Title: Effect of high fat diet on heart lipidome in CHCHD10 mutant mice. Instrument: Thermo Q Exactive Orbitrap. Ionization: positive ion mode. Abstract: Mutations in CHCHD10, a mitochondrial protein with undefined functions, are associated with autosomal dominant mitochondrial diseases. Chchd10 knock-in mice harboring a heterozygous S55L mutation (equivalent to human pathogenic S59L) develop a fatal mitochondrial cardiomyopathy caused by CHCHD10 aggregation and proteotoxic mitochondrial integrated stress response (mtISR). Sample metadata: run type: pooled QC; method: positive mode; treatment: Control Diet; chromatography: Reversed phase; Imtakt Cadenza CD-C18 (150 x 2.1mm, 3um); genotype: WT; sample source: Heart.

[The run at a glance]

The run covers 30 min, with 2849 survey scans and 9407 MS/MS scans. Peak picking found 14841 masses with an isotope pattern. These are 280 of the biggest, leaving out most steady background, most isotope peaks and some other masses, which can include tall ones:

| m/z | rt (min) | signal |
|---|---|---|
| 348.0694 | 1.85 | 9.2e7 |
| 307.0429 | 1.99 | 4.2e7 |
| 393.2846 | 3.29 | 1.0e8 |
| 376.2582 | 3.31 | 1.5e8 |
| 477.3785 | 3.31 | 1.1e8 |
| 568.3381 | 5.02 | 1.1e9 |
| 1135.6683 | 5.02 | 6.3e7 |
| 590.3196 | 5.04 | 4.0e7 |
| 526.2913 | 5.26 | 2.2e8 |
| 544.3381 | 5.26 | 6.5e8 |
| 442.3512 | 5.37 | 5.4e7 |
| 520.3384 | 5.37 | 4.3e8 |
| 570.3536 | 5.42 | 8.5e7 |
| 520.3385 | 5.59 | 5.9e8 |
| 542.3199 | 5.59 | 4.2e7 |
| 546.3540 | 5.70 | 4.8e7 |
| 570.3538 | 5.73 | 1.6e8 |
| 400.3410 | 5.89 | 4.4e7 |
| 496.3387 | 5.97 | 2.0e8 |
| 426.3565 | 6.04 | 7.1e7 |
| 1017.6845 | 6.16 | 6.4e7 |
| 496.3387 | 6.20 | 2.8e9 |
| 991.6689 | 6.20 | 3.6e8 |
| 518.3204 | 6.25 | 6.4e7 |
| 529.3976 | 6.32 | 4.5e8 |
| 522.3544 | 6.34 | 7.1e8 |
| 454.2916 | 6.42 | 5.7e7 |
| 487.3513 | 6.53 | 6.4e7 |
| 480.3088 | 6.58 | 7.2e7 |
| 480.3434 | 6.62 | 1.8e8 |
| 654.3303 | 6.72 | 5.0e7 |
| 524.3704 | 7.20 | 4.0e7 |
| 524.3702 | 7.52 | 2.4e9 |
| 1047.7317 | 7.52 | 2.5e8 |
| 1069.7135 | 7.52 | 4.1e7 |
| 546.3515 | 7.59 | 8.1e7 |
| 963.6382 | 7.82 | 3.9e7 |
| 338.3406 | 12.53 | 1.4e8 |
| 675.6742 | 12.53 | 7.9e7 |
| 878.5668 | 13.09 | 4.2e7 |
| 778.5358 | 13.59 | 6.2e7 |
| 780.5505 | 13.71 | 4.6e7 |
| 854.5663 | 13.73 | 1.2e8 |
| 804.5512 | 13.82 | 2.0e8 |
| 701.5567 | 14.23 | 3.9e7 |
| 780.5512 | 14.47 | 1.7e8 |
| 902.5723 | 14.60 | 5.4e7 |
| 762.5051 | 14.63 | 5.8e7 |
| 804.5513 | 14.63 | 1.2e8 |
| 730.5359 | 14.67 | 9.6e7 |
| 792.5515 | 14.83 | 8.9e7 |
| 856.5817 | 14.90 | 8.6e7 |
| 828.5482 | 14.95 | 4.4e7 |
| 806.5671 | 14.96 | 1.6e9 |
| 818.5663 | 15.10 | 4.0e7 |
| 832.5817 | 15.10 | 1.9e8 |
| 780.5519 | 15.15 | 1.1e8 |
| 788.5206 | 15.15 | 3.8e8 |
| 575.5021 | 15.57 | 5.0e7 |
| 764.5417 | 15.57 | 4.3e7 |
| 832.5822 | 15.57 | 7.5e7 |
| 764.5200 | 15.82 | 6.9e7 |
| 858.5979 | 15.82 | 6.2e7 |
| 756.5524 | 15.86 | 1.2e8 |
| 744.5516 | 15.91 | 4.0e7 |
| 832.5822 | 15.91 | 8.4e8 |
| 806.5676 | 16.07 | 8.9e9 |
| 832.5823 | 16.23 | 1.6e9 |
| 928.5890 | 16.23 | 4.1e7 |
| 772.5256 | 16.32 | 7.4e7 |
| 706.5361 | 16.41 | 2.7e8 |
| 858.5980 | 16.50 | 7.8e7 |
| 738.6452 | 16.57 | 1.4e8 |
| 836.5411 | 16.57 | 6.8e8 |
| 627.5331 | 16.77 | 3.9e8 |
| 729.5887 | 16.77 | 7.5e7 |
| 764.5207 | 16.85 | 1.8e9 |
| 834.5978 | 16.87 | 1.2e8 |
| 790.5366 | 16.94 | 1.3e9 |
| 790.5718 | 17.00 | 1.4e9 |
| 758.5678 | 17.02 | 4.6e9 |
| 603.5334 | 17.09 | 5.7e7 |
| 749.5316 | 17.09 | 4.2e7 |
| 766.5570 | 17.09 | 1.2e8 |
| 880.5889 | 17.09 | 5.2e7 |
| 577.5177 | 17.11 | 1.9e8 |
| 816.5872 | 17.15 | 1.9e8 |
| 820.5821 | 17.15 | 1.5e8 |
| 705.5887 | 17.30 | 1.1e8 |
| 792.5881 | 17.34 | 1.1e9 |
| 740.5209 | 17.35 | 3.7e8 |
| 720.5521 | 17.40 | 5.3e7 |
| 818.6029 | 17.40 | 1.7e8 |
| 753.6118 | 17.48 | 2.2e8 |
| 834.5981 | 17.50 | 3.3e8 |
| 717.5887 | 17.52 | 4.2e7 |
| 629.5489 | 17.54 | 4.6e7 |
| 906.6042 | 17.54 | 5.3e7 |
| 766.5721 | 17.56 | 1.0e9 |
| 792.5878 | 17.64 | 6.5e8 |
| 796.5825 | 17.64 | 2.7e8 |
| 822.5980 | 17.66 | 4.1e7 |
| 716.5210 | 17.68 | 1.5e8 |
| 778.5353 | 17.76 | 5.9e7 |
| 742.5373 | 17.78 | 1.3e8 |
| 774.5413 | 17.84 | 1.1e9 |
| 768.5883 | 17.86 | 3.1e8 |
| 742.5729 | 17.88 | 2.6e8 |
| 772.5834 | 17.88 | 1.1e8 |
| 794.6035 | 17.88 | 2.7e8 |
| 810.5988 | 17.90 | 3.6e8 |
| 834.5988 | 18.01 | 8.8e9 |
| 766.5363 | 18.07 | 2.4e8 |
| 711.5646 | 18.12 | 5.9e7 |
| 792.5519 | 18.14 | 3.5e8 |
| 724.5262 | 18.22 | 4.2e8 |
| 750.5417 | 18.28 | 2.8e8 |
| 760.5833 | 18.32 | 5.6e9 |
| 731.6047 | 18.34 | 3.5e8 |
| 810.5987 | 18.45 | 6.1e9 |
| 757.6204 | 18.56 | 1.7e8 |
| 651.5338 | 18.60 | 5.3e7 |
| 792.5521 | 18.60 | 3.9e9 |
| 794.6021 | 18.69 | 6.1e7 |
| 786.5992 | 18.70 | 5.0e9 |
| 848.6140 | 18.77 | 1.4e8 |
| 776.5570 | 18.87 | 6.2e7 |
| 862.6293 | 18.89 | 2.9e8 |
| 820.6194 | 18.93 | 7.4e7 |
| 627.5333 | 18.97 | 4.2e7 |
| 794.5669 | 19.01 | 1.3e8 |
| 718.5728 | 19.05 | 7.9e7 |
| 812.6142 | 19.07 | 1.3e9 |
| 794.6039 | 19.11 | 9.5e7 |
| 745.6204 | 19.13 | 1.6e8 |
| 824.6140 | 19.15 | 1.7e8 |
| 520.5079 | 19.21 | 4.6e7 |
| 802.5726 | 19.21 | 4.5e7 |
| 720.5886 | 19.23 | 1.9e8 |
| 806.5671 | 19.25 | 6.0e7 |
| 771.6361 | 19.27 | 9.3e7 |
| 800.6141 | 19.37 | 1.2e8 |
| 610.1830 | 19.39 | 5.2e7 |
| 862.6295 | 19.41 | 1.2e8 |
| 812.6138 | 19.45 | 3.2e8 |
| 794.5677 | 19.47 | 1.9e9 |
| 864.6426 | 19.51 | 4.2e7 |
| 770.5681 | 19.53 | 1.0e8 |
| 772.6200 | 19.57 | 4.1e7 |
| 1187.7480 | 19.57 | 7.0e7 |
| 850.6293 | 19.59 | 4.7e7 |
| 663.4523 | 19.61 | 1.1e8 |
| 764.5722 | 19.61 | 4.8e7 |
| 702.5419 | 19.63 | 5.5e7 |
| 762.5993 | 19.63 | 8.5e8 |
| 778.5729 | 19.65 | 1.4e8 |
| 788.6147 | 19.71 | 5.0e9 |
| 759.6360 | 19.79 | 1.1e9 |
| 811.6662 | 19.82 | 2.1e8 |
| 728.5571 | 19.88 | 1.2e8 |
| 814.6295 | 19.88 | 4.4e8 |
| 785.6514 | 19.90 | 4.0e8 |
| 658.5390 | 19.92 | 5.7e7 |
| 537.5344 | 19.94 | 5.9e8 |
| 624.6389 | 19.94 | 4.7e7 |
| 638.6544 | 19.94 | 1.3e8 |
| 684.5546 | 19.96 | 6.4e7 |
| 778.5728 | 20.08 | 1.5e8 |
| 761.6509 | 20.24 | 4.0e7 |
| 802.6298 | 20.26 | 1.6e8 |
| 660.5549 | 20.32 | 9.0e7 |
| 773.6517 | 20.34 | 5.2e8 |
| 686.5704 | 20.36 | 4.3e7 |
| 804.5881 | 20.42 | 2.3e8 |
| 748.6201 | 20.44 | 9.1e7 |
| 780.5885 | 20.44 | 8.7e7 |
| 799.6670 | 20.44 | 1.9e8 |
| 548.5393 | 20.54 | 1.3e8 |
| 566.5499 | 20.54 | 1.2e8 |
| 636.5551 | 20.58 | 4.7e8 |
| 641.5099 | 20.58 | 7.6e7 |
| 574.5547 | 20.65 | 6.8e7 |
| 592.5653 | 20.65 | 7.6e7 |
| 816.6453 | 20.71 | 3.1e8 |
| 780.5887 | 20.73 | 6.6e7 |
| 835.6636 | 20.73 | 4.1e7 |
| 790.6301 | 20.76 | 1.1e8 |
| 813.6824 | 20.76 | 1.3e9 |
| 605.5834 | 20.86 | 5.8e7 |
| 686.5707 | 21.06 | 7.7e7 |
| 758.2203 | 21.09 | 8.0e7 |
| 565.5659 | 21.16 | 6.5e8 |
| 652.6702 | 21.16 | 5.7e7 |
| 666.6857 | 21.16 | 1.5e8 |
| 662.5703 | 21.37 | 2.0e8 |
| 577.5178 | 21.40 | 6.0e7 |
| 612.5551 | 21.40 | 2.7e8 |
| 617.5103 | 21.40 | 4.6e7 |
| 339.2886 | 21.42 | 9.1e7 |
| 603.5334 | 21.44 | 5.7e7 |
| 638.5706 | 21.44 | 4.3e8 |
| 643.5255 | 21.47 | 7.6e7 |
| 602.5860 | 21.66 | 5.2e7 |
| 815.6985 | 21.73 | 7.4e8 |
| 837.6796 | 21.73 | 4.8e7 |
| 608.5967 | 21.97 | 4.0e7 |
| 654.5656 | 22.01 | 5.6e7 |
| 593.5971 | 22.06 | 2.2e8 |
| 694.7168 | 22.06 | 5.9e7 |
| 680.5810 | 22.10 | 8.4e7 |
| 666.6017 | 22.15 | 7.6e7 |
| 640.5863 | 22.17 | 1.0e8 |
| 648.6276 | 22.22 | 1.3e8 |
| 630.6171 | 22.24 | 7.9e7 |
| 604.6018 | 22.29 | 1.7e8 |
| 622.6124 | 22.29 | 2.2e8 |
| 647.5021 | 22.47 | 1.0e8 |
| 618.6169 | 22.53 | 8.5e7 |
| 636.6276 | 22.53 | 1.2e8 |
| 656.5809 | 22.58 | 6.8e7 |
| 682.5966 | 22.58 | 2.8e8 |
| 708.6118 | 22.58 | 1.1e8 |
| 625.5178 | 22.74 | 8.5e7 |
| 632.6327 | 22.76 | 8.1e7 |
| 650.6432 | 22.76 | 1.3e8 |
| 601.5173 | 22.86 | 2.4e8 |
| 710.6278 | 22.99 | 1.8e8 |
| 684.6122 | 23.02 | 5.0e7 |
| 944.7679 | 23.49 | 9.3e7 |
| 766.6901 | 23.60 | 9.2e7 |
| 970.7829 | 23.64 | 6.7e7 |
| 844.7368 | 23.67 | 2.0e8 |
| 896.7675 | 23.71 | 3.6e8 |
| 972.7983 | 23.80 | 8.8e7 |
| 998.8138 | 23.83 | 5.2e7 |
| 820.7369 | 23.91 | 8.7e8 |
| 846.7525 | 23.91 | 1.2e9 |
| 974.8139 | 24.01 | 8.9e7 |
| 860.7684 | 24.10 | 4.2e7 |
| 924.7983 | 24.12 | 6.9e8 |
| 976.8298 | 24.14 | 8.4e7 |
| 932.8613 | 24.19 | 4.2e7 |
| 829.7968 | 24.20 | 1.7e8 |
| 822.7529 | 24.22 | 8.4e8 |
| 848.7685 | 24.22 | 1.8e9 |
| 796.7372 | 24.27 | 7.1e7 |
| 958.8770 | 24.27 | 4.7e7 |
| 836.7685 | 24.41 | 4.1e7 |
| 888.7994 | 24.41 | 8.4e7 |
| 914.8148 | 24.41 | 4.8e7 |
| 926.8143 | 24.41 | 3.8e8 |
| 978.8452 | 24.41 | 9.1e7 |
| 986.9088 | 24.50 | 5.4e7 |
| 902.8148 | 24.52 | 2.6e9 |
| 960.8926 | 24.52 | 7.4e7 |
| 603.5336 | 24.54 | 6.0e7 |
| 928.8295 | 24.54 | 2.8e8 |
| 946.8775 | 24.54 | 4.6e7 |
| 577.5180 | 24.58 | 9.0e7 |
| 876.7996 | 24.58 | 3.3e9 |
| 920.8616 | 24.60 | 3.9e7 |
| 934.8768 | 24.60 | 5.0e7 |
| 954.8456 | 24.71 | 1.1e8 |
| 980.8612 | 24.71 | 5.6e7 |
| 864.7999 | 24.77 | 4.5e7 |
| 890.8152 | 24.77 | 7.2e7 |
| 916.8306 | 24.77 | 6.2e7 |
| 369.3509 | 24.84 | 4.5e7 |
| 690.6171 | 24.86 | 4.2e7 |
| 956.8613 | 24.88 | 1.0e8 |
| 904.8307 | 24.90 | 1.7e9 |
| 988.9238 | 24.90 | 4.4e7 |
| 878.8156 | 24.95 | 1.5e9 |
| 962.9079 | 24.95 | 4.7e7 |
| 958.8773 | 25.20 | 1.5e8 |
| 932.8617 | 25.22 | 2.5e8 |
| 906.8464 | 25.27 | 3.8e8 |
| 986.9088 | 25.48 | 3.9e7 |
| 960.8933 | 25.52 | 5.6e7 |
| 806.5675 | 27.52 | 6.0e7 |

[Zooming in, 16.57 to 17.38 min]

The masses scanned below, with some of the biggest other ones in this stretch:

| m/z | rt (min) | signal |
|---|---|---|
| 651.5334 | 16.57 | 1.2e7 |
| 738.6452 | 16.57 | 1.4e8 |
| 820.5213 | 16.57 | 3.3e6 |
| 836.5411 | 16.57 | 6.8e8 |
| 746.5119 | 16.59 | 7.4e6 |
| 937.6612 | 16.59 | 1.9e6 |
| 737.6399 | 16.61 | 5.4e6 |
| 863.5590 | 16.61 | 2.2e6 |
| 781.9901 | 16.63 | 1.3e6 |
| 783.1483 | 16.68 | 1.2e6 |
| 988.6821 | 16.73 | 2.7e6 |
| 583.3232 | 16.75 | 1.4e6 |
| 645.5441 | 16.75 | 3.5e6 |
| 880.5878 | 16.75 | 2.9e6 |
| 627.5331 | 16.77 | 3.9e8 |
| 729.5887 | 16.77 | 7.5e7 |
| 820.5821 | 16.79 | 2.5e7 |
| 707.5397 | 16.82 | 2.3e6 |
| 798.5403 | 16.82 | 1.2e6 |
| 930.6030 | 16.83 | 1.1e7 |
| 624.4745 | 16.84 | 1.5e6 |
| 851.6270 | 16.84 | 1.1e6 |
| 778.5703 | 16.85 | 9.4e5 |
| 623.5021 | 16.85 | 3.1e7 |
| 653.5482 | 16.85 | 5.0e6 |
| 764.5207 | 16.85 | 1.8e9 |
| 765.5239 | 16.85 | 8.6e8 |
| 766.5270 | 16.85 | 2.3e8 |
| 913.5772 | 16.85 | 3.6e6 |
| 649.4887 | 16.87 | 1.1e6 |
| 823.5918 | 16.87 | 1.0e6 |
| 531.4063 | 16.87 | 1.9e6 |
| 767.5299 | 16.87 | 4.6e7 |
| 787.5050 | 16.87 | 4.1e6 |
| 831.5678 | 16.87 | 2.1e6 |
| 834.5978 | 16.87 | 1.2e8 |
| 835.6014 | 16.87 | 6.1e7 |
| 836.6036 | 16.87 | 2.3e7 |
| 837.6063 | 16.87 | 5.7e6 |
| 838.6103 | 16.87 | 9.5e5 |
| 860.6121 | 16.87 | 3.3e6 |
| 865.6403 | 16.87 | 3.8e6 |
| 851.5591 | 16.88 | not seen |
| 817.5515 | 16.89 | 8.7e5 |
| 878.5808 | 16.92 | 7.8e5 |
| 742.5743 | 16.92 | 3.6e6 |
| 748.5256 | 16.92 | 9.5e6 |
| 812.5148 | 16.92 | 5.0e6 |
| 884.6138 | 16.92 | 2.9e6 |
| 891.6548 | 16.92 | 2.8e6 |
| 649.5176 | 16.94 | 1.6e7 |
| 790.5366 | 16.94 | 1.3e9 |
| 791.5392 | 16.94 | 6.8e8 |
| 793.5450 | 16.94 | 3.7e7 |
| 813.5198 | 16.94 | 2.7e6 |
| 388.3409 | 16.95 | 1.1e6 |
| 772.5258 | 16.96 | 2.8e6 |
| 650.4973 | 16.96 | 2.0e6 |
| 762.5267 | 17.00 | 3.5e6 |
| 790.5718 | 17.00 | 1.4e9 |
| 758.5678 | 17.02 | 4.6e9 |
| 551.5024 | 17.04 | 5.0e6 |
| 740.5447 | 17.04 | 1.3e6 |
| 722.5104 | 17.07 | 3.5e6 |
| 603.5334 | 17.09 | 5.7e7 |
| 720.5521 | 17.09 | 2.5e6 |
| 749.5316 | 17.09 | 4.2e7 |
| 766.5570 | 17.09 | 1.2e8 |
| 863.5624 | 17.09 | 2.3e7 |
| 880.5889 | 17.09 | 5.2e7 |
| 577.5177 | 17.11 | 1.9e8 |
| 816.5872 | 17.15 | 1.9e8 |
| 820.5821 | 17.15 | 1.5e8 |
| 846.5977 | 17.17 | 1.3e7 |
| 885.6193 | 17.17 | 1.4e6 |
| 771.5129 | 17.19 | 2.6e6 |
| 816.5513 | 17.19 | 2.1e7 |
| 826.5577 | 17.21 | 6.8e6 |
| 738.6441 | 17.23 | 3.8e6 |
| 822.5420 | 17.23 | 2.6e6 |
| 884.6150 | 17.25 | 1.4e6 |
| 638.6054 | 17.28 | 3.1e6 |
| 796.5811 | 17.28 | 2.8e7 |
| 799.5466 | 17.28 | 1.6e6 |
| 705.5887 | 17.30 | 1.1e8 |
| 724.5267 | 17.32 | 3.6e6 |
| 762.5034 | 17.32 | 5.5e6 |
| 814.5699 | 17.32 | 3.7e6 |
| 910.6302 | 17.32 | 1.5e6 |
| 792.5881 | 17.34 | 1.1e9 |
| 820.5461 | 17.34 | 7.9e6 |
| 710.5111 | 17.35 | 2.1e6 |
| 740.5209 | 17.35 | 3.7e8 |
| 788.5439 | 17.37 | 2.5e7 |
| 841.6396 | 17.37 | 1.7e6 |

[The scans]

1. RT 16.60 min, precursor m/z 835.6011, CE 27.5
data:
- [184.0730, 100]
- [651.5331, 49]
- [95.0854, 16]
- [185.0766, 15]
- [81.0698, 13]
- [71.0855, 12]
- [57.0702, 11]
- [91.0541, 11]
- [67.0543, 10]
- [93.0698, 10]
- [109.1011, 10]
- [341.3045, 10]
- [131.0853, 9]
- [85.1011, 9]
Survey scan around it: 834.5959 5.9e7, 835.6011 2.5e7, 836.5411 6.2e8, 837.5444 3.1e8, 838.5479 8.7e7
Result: Likely the lipid PC 40:6 (C48H84NO8P, [M+H]+). What was isolated is the M+1 isotope of that ion. Confidence 0.77.

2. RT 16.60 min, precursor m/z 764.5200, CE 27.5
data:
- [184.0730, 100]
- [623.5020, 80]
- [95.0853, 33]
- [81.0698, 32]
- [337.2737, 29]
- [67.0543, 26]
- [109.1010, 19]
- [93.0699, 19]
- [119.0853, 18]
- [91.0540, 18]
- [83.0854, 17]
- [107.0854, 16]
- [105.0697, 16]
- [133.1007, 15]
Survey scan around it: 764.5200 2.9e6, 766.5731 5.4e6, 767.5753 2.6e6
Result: Composition C43H75NO8P+; not identified further. Confidence 1.00.
Peak assignments: 623.5020: C41H67O4+ | 337.2737: C21H37O3+ | 133.1007: C10H13+ | 119.0853: C9H11+ | 109.1010: C8H13+ | 107.0854: C8H11+ | 105.0697: C8H9+ | 95.0853: C7H11+ | 93.0699: C7H9+ | 91.0540: C7H7+ | 83.0854: C6H11+ | 81.0698: C6H9+ | 67.0543: C5H7+

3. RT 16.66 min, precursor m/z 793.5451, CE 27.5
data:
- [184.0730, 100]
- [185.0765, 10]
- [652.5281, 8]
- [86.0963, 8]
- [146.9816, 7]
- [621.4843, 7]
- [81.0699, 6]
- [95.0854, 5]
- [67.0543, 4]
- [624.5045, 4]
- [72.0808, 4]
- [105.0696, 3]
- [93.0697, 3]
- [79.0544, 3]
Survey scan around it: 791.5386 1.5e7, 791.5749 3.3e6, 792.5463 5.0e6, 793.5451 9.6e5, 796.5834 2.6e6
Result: By mass alone: 95.0854 C7H11+, 86.0963 C5H12N+, 81.0699 C6H9+.

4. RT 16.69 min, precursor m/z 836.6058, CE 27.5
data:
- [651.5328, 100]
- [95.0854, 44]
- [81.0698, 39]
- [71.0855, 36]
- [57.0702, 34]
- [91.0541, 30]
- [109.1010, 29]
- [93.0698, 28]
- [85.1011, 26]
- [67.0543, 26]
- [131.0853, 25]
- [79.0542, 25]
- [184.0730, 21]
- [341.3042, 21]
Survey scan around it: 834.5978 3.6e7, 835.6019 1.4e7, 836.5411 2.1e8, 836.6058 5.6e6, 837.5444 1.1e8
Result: By mass alone: 131.0853 C10H11+, 109.1010 C8H13+, 95.0854 C7H11+, 93.0698 C7H9+, 91.0541 C7H7+, 85.1011 C6H13+, 81.0698 C6H9+, 79.0542 C6H7+, 71.0855 C5H11+, 67.0543 C5H7+, 57.0702 C4H9+. The spectrum may be mixed.

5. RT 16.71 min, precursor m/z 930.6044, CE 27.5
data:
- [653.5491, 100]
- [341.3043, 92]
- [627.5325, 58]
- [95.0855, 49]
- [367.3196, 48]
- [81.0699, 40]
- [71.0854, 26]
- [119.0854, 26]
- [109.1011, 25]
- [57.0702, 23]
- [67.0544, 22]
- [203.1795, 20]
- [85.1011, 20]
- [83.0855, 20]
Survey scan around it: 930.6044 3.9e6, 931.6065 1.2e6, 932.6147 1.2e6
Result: PI 40:5, C49H85O13P, [M+NH4]+; phosphatidylinositol by its class-specific fragments.
Peak assignments: 627.5325: C41H71O4+ | 367.3196: C23H43O3+ | 341.3043: C21H41O3+ | 203.1795: C15H23+ | 119.0854: C9H11+ | 109.1011: C8H13+ | 95.0855: C7H11+ | 85.1011: C6H13+ | 83.0855: C6H11+ | 81.0699: C6H9+ | 71.0854: C5H11+ | 67.0544: C5H7+ | 57.0702: C4H9+

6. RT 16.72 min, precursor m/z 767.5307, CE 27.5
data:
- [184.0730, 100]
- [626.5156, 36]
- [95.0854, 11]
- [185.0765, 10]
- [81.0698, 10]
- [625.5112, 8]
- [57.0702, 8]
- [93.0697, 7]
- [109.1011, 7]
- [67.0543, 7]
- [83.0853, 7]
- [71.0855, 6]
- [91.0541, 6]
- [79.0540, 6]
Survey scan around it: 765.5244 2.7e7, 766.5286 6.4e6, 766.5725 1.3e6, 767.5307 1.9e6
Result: By mass alone: 109.1011 C8H13+, 95.0854 C7H11+, 93.0697 C7H9+, 91.0541 C7H7+, 83.0853 C6H11+, 81.0698 C6H9+, 79.0540 C6H7+, 71.0855 C5H11+, 67.0543 C5H7+, 57.0702 C4H9+.

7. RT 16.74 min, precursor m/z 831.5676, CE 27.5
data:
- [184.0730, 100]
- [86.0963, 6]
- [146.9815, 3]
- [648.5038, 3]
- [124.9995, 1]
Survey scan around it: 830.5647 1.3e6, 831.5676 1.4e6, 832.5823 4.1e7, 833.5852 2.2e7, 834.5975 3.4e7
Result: Ion formula probably C46H82NNaO8P+. Confidence 0.89. Class: Glycerophospholipids. What was isolated is the M+1 isotope of that ion.

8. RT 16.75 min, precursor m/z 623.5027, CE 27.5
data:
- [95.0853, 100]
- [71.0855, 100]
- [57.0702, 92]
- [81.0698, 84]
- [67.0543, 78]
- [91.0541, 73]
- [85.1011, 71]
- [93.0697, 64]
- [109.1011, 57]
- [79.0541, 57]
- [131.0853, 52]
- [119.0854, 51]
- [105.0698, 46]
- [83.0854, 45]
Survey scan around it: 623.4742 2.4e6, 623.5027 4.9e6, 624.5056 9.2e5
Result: Comes out with scan 2, which has this ion among its fragments, so it may be a piece broken off in the ion source. Without that clue: Ion formula probably C41H67O4+.
Peak assignments: 131.0853: C10H11+ | 119.0854: C9H11+ | 109.1011: C8H13+ | 105.0698: C8H9+ | 95.0853: C7H11+ | 93.0697: C7H9+ | 91.0541: C7H7+ | 85.1011: C6H13+ | 83.0854: C6H11+ | 81.0698: C6H9+ | 79.0541: C6H7+ | 71.0855: C5H11+ | 67.0543: C5H7+ | 57.0702: C4H9+

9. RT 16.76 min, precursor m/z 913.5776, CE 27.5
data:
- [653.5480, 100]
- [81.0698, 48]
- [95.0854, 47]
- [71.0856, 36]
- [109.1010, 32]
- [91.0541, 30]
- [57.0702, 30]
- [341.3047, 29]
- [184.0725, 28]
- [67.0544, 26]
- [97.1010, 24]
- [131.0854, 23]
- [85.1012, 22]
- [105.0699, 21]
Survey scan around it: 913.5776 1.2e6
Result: Elutes with scan 5, and the two masses fit one molecule, C49H85O13P, as [M+NH4]+ there and [M+H]+ here. Lipid PI 40:5 (C49H85O13P, [M+H]+); chains and positions are not fixed. Confidence 0.97.
Peak assignments: 341.3047: C21H41O3+ | 131.0854: C10H11+ | 109.1010: C8H13+ | 105.0699: C8H9+ | 97.1010: C7H13+ | 95.0854: C7H11+ | 91.0541: C7H7+ | 85.1012: C6H13+ | 81.0698: C6H9+ | 71.0856: C5H11+ | 67.0544: C5H7+ | 57.0702: C4H9+

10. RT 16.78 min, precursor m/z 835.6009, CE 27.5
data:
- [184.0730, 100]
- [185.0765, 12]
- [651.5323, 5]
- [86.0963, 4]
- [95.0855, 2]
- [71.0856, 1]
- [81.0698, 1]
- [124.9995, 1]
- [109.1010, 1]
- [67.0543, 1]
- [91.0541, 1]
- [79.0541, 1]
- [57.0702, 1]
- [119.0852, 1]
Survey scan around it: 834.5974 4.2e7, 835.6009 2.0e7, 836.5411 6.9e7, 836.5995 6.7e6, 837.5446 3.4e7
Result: Likely the lipid PC 40:6 (C48H84NO8P, [M+H]+). What was isolated is the M+1 isotope of that ion. Confidence 0.89.

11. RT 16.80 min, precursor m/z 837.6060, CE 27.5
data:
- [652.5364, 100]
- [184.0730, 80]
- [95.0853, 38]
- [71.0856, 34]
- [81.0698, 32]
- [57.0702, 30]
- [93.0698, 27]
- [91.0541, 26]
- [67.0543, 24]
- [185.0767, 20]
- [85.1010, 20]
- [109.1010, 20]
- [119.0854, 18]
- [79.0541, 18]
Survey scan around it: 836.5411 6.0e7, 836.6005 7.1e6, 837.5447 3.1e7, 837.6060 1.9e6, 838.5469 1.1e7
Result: Ion formula probably C47H86N2O8P+. This ion alone may not settle the call. Confidence 0.75. The spectrum may be mixed.
Peak assignments: 119.0854: C9H11+ | 109.1010: C8H13+ | 95.0853: C7H11+ | 93.0698: C7H9+ | 91.0541: C7H7+ | 85.1010: C6H13+ | 81.0698: C6H9+ | 79.0541: C6H7+ | 71.0856: C5H11+ | 67.0543: C5H7+ | 57.0702: C4H9+

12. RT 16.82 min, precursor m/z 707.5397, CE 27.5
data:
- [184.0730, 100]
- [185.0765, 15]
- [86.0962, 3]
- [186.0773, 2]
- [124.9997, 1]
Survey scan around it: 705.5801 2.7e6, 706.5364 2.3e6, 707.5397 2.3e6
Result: Likely the lipid PC 30:0 (C38H76NO8P, [M+H]+). What was isolated is the M+1 isotope of that ion. Confidence 0.89.

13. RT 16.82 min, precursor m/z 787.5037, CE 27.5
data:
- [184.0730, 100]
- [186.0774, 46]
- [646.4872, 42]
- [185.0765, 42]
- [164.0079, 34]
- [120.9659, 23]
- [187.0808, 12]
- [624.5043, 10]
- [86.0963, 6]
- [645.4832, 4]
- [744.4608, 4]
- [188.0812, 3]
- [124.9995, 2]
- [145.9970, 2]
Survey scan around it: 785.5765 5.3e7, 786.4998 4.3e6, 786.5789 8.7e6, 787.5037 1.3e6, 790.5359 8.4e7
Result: Losses from the precursor: C2H8NO4P to 646.4872. By mass alone: 86.0963 C5H12N+.

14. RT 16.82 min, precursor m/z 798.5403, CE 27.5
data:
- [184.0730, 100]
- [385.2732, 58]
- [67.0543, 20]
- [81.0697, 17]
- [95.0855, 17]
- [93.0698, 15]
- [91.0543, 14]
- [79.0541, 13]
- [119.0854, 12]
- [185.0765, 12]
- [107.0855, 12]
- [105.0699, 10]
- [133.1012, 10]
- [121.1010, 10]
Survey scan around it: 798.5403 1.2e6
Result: By mass alone: 133.1012 C10H13+, 121.1010 C9H13+, 119.0854 C9H11+, 107.0855 C8H11+, 105.0699 C8H9+, 95.0855 C7H11+, 93.0698 C7H9+, 91.0543 C7H7+, 81.0697 C6H9+, 79.0541 C6H7+, 67.0543 C5H7+.

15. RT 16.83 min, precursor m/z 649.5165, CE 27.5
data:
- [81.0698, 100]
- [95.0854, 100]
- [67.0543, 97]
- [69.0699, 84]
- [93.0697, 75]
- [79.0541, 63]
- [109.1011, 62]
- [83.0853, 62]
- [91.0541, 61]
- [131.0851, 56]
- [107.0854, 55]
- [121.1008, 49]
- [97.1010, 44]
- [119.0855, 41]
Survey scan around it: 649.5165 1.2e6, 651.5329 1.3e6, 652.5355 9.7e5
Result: Ion C43H69O4+, likely [M+H-H2O]+ of C43H70O5; structure open. Confidence 0.88. Class: Glycerolipids.
Peak assignments: 131.0851: C10H11+ | 121.1008: C9H13+ | 119.0855: C9H11+ | 109.1011: C8H13+ | 107.0854: C8H11+ | 97.1010: C7H13+ | 95.0854: C7H11+ | 93.0697: C7H9+ | 91.0541: C7H7+ | 83.0853: C6H11+ | 81.0698: C6H9+ | 79.0541: C6H7+ | 69.0699: C5H9+ | 67.0543: C5H7+

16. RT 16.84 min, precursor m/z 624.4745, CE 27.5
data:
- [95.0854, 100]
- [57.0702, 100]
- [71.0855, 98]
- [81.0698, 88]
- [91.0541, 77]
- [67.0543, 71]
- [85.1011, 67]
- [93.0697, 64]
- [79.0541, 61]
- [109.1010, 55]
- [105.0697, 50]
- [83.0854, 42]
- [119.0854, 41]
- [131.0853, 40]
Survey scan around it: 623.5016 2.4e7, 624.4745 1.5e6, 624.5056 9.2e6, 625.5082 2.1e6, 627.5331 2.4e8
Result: By mass alone: 131.0853 C10H11+, 119.0854 C9H11+, 109.1010 C8H13+, 105.0697 C8H9+, 95.0854 C7H11+, 93.0697 C7H9+, 91.0541 C7H7+, 85.1011 C6H13+, 83.0854 C6H11+, 81.0698 C6H9+, 79.0541 C6H7+, 71.0855 C5H11+, 67.0543 C5H7+, 57.0702 C4H9+. Tentative formulas, best first: C43H62NO2+ 0.17. The spectrum may be mixed.

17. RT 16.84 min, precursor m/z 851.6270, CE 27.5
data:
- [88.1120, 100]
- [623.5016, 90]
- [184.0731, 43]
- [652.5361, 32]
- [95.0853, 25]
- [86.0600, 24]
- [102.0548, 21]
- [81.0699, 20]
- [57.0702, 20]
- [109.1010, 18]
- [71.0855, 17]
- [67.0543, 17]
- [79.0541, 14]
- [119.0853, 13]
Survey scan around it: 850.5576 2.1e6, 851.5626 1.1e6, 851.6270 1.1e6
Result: A weak lead: PC 40:6, C48H84NO8P, [M+NH4]+. This ion alone may not settle the call. Confidence 0.52. The spectrum may be mixed.
Peak assignments: 119.0853: C9H11+ | 109.1010: C8H13+ | 102.0548: C4H8NO2+ | 95.0853: C7H11+ | 88.1120: C5H14N+ | 86.0600: C4H8NO+ | 81.0699: C6H9+ | 79.0541: C6H7+ | 71.0855: C5H11+ | 67.0543: C5H7+ | 57.0702: C4H9+

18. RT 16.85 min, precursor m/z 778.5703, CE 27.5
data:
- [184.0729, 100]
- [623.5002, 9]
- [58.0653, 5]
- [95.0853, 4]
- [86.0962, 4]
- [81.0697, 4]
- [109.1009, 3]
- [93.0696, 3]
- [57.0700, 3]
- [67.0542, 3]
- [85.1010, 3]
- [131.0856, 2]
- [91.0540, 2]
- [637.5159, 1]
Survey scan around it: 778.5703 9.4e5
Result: Ion formula probably C45H81NO7P+. A better scan would help confirm this. Confidence 0.79.
Peak assignments: 58.0653: C3H8N+

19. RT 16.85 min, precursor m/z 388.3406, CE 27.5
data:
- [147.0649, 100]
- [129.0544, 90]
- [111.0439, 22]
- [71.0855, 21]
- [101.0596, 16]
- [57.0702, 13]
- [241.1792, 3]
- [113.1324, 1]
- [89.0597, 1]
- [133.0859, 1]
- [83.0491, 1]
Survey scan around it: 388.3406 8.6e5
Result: [M+NH4]+ of C22H42O4; best candidate, uncertain: Di(2-ethylhexyl) adipate, CCCCC(CC)COC(=O)CCCCC(=O)OCC(CC)CCCC. Confidence 0.57. Class: Fatty Acyls.
Chance of each structure for C22H42O4 [M+NH4]+: Di(2-ethylhexyl) adipate, CCCCC(CC)COC(=O)CCCCC(=O)OCC(CC)CCCC: 57% | other: 43%
Peak assignments: 147.0649: C6H11O4+ | 129.0544: C6H9O3+ | 111.0439: C6H7O2+ | 101.0596: C5H9O2+ | 71.0855: C5H11+ | 57.0702: C4H9+

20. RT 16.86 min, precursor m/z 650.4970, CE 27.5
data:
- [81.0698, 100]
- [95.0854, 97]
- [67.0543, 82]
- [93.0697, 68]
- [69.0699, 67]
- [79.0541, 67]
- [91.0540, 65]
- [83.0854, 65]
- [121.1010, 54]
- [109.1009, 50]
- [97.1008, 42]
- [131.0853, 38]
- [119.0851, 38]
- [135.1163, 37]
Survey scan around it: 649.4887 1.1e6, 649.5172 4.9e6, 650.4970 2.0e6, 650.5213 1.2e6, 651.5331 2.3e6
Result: Tentative formulas, best first: C38H68NO7+ 0.84. If C38H68NO7+: assigned product ions: 135.1163 C10H15+, 131.0853 C10H11+, 121.1010 C9H13+, 119.0851 C9H11+, 109.1009 C8H13+, 97.1008 C7H13+, 95.0854 C7H11+, 93.0697 C7H9+, 91.0540 C7H7+, 83.0854 C6H11+, 81.0698 C6H9+, 79.0541 C6H7+, 69.0699 C5H9+, 67.0543 C5H7+.

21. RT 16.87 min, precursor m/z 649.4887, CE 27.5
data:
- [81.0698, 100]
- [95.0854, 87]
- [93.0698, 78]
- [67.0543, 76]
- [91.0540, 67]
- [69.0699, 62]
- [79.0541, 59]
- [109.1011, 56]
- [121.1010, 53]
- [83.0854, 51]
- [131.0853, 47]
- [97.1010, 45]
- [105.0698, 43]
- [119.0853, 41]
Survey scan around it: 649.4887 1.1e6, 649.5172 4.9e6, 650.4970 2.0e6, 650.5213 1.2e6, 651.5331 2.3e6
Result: By mass alone: 131.0853 C10H11+, 121.1010 C9H13+, 119.0853 C9H11+, 109.1011 C8H13+, 105.0698 C8H9+, 97.1010 C7H13+, 95.0854 C7H11+, 93.0698 C7H9+, 91.0540 C7H7+, 83.0854 C6H11+, 81.0698 C6H9+, 79.0541 C6H7+, 69.0699 C5H9+, 67.0543 C5H7+. The spectrum may be mixed.

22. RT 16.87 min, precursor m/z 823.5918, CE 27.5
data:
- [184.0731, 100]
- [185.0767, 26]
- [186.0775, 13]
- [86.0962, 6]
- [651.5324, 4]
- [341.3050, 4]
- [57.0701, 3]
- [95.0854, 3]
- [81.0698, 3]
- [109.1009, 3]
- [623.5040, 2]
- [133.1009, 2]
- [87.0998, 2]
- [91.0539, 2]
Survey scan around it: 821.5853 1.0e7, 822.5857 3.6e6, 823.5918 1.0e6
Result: Likely the lipid PC 38:6 (C46H80NO8P, [M+NH4]+). Confidence 0.82.
Peak assignments: 341.3050: C21H41O3+ | 86.0962: C5H12N+

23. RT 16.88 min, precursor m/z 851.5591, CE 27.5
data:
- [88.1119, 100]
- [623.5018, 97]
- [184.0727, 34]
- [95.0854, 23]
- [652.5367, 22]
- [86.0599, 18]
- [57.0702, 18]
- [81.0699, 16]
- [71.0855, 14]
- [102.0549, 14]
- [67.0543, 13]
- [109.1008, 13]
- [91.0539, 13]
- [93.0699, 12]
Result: [M+H]+ of C47H80NO10P; a weak lead is CCC=CCC=CCC=CCC=CCC=CCC=CCCC(=O)OC(COC(=O)CCCCCCCCCCCCCCCCC)COP(=O)(O)OCCNCC(=O)O or something close to it. Confidence 0.53. Class: Glycerophospholipids. What was isolated is the M+1 isotope of that ion.

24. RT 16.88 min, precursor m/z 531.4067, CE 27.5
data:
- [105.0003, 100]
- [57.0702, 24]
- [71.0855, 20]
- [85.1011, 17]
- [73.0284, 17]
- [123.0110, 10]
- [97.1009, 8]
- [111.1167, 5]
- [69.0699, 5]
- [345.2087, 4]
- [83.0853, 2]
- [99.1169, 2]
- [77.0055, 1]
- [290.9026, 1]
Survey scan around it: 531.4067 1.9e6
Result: [M+H]+ of C30H58O5S; probably CCCCCCCCCCCCOC(=O)CCSCCC(=O)OCCCCCCC(O)CCCCC or a near isomer. Confidence 0.87.
Peak assignments: 345.2087: C18H33O4S+ | 123.0110: C3H7O3S+ | 111.1167: C8H15+ | 105.0003: C3H5O2S+ | 97.1009: C7H13+ | 85.1011: C6H13+ | 73.0284: C3H5O2+ | 71.0855: C5H11+ | 69.0699: C5H9+ | 57.0702: C4H9+

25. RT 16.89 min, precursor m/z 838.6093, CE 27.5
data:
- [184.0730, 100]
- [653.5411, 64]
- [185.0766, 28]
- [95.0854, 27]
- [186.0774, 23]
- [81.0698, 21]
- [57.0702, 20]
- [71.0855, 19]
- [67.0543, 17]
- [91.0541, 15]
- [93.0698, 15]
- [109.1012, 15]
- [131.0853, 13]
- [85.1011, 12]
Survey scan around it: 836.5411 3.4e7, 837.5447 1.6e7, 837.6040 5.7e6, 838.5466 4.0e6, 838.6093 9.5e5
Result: By mass alone: 131.0853 C10H11+, 109.1012 C8H13+, 95.0854 C7H11+, 93.0698 C7H9+, 91.0541 C7H7+, 85.1011 C6H13+, 81.0698 C6H9+, 71.0855 C5H11+, 67.0543 C5H7+, 57.0702 C4H9+. The spectrum may be mixed.

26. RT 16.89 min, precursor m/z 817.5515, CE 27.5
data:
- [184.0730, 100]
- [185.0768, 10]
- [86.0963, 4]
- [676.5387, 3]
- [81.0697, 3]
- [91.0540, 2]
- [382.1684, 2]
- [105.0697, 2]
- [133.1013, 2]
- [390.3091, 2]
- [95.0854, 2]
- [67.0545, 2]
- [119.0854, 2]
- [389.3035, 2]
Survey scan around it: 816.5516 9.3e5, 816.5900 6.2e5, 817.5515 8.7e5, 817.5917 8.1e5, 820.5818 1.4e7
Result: Ion formula probably C47H79NO8P+.

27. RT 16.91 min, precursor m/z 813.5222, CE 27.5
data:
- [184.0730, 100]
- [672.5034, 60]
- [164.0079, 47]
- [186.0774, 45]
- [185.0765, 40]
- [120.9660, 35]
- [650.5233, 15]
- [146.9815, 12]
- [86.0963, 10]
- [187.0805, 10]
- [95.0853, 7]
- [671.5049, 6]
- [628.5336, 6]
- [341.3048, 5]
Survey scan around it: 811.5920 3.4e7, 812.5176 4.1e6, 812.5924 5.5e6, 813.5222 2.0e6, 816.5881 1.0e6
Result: Losses from the precursor: C2H8NO4P to 672.5034. By mass alone: 95.0853 C7H11+, 86.0963 C5H12N+.

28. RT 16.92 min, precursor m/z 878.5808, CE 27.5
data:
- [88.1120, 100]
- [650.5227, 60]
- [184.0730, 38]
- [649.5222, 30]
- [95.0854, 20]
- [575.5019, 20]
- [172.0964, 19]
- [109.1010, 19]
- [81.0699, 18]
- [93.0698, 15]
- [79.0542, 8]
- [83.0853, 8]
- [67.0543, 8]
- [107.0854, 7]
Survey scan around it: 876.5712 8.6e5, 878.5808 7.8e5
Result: By mass alone: 172.0964 C8H14NO3+, 109.1010 C8H13+, 107.0854 C8H11+, 95.0854 C7H11+, 93.0698 C7H9+, 88.1120 C5H14N+, 83.0853 C6H11+, 81.0699 C6H9+, 79.0542 C6H7+, 67.0543 C5H7+.

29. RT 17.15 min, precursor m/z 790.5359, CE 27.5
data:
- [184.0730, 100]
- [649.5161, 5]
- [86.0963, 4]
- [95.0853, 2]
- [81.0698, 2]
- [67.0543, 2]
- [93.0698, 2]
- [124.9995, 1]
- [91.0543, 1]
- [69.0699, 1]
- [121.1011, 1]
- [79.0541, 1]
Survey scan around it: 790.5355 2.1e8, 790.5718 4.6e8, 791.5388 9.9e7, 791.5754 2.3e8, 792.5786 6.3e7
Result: Ion formula probably C45H77NO8P+.
Peak assignments: 86.0963: C5H12N+

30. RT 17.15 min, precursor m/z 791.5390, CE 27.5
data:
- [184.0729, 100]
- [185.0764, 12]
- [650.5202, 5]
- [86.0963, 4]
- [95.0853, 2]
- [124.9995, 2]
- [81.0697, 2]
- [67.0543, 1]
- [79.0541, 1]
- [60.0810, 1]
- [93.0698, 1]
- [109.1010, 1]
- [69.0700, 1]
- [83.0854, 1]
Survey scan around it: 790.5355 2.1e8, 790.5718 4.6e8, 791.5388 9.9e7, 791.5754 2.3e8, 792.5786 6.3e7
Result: Composition C45H77NO8P+; not identified further. Confidence 0.95. Class: Glycerophospholipids. What was isolated is the M+1 isotope of that ion. The spectrum may be mixed.

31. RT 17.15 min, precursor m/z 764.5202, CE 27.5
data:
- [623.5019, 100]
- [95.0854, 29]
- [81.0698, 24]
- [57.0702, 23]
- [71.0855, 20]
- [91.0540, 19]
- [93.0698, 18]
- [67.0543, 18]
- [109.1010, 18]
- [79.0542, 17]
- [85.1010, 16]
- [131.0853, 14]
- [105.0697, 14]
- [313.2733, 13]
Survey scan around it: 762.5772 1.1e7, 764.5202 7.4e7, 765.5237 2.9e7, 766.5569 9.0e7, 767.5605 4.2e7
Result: Fragments are those of a phosphatidylethanolamine. Mass fits PE 38:6, C43H74NO8P, as [M+H]+.
Peak assignments: 623.5019: C41H67O4+ | 313.2733: C19H37O3+ | 131.0853: C10H11+ | 109.1010: C8H13+ | 105.0697: C8H9+ | 95.0854: C7H11+ | 93.0698: C7H9+ | 91.0540: C7H7+ | 85.1010: C6H13+ | 81.0698: C6H9+ | 79.0542: C6H7+ | 71.0855: C5H11+ | 67.0543: C5H7+ | 57.0702: C4H9+

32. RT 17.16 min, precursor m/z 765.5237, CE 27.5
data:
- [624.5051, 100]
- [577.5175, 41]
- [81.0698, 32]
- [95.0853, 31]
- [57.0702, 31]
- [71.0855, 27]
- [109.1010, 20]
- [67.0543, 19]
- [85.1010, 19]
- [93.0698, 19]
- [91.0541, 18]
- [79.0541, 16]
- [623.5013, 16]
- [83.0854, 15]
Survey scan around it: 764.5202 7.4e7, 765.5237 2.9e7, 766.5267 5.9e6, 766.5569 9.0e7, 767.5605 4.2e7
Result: Composition C43H75NO8P+; not identified further. Confidence 0.98. Class: Glycerophospholipids. What was isolated is the M+1 isotope of that ion.

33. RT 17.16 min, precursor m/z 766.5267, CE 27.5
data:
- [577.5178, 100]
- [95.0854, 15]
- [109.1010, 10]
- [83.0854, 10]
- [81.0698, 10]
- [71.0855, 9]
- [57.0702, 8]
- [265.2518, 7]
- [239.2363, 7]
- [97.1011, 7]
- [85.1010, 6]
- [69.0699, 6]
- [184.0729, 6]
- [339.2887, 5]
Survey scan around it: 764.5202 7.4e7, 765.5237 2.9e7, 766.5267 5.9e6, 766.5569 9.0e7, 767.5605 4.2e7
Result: By mass alone: 109.1010 C8H13+, 97.1011 C7H13+, 95.0854 C7H11+, 85.1010 C6H13+, 83.0854 C6H11+, 81.0698 C6H9+, 71.0855 C5H11+, 69.0699 C5H9+, 57.0702 C4H9+. The spectrum may be mixed.

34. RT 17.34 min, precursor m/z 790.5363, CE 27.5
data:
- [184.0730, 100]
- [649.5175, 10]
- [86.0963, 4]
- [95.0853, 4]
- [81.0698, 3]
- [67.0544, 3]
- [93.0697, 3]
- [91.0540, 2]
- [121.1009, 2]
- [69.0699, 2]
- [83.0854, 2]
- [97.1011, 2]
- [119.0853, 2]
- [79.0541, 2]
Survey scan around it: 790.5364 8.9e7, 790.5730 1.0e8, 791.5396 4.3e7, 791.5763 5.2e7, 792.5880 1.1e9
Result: Composition C45H77NO8P+; not identified further. Confidence 1.00. Class: Glycerophospholipids.
Peak assignments: 649.5175: C43H69O4+

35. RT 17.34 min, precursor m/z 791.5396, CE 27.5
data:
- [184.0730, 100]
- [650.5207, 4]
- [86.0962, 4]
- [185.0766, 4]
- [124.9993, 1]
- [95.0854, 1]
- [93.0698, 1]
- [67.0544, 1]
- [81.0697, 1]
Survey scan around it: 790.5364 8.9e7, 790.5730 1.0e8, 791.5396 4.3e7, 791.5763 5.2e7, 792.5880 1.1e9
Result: Ion formula probably C45H77NO8P+. The spectrum may be mixed.

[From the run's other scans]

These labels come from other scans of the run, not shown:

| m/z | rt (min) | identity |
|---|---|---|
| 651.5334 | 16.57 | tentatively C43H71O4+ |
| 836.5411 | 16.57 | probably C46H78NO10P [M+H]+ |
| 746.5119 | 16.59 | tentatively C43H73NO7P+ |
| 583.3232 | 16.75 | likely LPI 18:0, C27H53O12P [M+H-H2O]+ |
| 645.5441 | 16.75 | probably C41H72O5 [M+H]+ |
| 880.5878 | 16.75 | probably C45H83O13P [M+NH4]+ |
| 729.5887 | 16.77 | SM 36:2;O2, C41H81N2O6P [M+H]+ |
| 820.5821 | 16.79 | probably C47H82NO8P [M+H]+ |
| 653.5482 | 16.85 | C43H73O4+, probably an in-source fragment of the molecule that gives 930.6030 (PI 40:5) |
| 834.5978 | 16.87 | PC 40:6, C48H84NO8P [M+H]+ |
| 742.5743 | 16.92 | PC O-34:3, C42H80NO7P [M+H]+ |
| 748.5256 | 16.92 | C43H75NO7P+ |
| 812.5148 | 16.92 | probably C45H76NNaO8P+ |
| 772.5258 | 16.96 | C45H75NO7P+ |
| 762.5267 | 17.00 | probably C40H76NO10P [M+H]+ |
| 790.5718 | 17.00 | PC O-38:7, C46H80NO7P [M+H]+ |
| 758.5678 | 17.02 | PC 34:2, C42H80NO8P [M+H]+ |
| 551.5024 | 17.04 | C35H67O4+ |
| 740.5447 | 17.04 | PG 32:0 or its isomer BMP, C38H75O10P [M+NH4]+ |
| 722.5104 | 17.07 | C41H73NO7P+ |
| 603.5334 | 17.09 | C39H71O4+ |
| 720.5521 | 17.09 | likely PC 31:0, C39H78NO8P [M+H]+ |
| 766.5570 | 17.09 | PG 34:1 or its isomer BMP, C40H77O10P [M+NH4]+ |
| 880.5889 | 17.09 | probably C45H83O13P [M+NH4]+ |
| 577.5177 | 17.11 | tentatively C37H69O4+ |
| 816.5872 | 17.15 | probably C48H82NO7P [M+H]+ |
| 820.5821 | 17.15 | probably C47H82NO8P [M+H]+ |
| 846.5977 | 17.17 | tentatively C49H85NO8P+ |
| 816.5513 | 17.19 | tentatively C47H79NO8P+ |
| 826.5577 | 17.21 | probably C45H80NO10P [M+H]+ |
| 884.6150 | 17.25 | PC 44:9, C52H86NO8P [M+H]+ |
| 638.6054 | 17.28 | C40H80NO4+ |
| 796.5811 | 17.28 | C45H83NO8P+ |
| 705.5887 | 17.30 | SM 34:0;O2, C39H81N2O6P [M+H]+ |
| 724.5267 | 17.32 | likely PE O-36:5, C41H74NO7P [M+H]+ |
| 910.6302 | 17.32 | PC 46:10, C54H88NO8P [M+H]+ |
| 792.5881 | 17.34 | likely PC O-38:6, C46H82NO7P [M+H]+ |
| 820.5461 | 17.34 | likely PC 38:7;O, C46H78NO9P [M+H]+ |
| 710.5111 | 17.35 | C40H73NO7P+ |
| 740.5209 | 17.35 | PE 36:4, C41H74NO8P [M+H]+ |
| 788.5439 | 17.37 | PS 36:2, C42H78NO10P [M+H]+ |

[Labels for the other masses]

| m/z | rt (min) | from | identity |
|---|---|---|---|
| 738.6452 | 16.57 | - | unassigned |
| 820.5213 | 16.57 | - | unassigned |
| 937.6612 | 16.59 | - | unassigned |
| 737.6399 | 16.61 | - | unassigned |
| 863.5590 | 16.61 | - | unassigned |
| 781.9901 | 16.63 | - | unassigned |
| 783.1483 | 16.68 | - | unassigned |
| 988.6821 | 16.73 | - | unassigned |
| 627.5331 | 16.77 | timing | probably [M+H-H2O]+ of the molecule that gives 645.5441 (C41H72O5) |
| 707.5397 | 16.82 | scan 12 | perhaps an isotope peak of C38H77NO8P+ |
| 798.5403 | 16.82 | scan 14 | unassigned |
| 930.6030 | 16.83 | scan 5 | PI 40:5, C49H85O13P [M+NH4]+ |
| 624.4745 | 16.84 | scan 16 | unassigned |
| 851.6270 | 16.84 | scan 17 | tentatively PC 40:6, C48H84NO8P [M+NH4]+ (the spectrum may be mixed) |
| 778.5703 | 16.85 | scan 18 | tentatively C45H81NO7P+ |
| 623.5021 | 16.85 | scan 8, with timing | C41H67O4+, probably an in-source fragment of the molecule that gives 764.5207 (PE 38:6) |
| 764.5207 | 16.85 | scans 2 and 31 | PE 38:6, C43H74NO8P [M+H]+ |
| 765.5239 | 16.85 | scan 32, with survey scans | probably an isotope peak of 764.5207 |
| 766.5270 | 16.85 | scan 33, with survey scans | probably an isotope peak of 764.5207 |
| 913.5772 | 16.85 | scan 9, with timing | probably [M+H]+ of the molecule that gives 930.6030 (PI 40:5) |
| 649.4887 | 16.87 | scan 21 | unassigned |
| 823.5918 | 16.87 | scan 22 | likely PC 38:6, C46H80NO8P [M+NH4]+ |
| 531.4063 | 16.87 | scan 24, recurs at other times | likely CCCCCCCCCCCCOC(=O)CCSCCC(=O)OCCCCCCC(O)CCCCC or an isomer, C30H58O5S [M+H]+, usually a lab contaminant (perhaps background, or a peak's tail) |
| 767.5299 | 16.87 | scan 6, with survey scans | probably an isotope peak of 764.5207 |
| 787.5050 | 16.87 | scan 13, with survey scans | probably an isotope peak of 786.5011 |
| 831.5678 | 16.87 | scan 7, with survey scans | probably an isotope peak of 830.5649 |
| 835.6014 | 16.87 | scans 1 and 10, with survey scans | probably an isotope peak of 834.5978 |
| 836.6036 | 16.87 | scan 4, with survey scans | probably an isotope peak of 834.5978 |
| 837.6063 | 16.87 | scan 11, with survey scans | probably an isotope peak of 834.5978, and not the ion that its scan alone suggests |
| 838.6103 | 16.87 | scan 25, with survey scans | probably an isotope peak of 834.5978 |
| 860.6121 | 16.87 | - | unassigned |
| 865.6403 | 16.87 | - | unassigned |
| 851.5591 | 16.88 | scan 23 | perhaps an isotope peak of C47H81NO10P+ (not in the survey scan, so doubtful) |
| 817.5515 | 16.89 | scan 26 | perhaps an isotope peak of C47H79NO8P+ |
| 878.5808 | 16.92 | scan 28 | unassigned |
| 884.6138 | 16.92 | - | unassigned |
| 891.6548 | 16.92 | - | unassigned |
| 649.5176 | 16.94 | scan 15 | probably C43H70O5 [M+H-H2O]+ |
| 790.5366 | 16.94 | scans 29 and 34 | tentatively C45H77NO8P+ |
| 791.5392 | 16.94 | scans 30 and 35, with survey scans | probably an isotope peak of 790.5366 |
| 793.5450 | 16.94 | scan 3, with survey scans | probably an isotope peak of 790.5366 |
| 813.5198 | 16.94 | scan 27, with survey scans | probably an isotope peak of 812.5148 |
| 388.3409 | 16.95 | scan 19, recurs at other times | tentatively Di(2-ethylhexyl) adipate, C22H42O4 [M+NH4]+, usually a lab contaminant (perhaps background, or a peak's tail) |
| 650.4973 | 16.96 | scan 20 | unassigned |
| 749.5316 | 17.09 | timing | probably [M+H]+ of the molecule that gives 766.5570 (PG 34:1 or its isomer BMP) |
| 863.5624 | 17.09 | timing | probably [M+H]+ of the molecule that gives 880.5889 (C45H83O13P) |
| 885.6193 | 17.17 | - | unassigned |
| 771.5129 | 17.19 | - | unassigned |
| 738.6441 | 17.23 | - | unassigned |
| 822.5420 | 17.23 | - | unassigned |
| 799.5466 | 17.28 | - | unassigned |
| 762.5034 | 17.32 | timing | probably [M+Na]+ of the molecule that gives 740.5209 (PE 36:4) |
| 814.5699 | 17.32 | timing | probably [M+Na]+ of the molecule that gives 792.5881 (likely PC O-38:6) |
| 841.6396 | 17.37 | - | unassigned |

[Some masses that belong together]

- At 16.75 min, 2 masses probably come from one molecule, C41H72O5: 645.5441 [M+H]+ and 627.5331 [M+H-H2O]+.
- At 16.83 min, 3 masses probably come from one molecule, PI 40:5 (C49H85O13P): 930.6030 [M+NH4]+, 913.5772 [M+H]+ and 653.5482 fragment.
- At 16.85 min, 2 masses probably come from one molecule, PE 38:6 (C43H74NO8P): 764.5207 [M+H]+ and 623.5021 fragment.
- At 17.09 min, 2 masses probably come from one molecule, PG 34:1 or its isomer BMP (C40H77O10P): 766.5570 [M+NH4]+ and 749.5316 [M+H]+.
- At 17.09 min, 2 masses probably come from one molecule, C45H83O13P: 880.5889 [M+NH4]+ and 863.5624 [M+H]+.
- At 17.34 min, 2 masses probably come from one molecule, likely PC O-38:6 (C46H82NO7P): 792.5881 [M+H]+ and 814.5699 [M+Na]+.
- At 17.35 min, 2 masses probably come from one molecule, PE 36:4 (C41H74NO8P): 740.5209 [M+H]+ and 762.5034 [M+Na]+.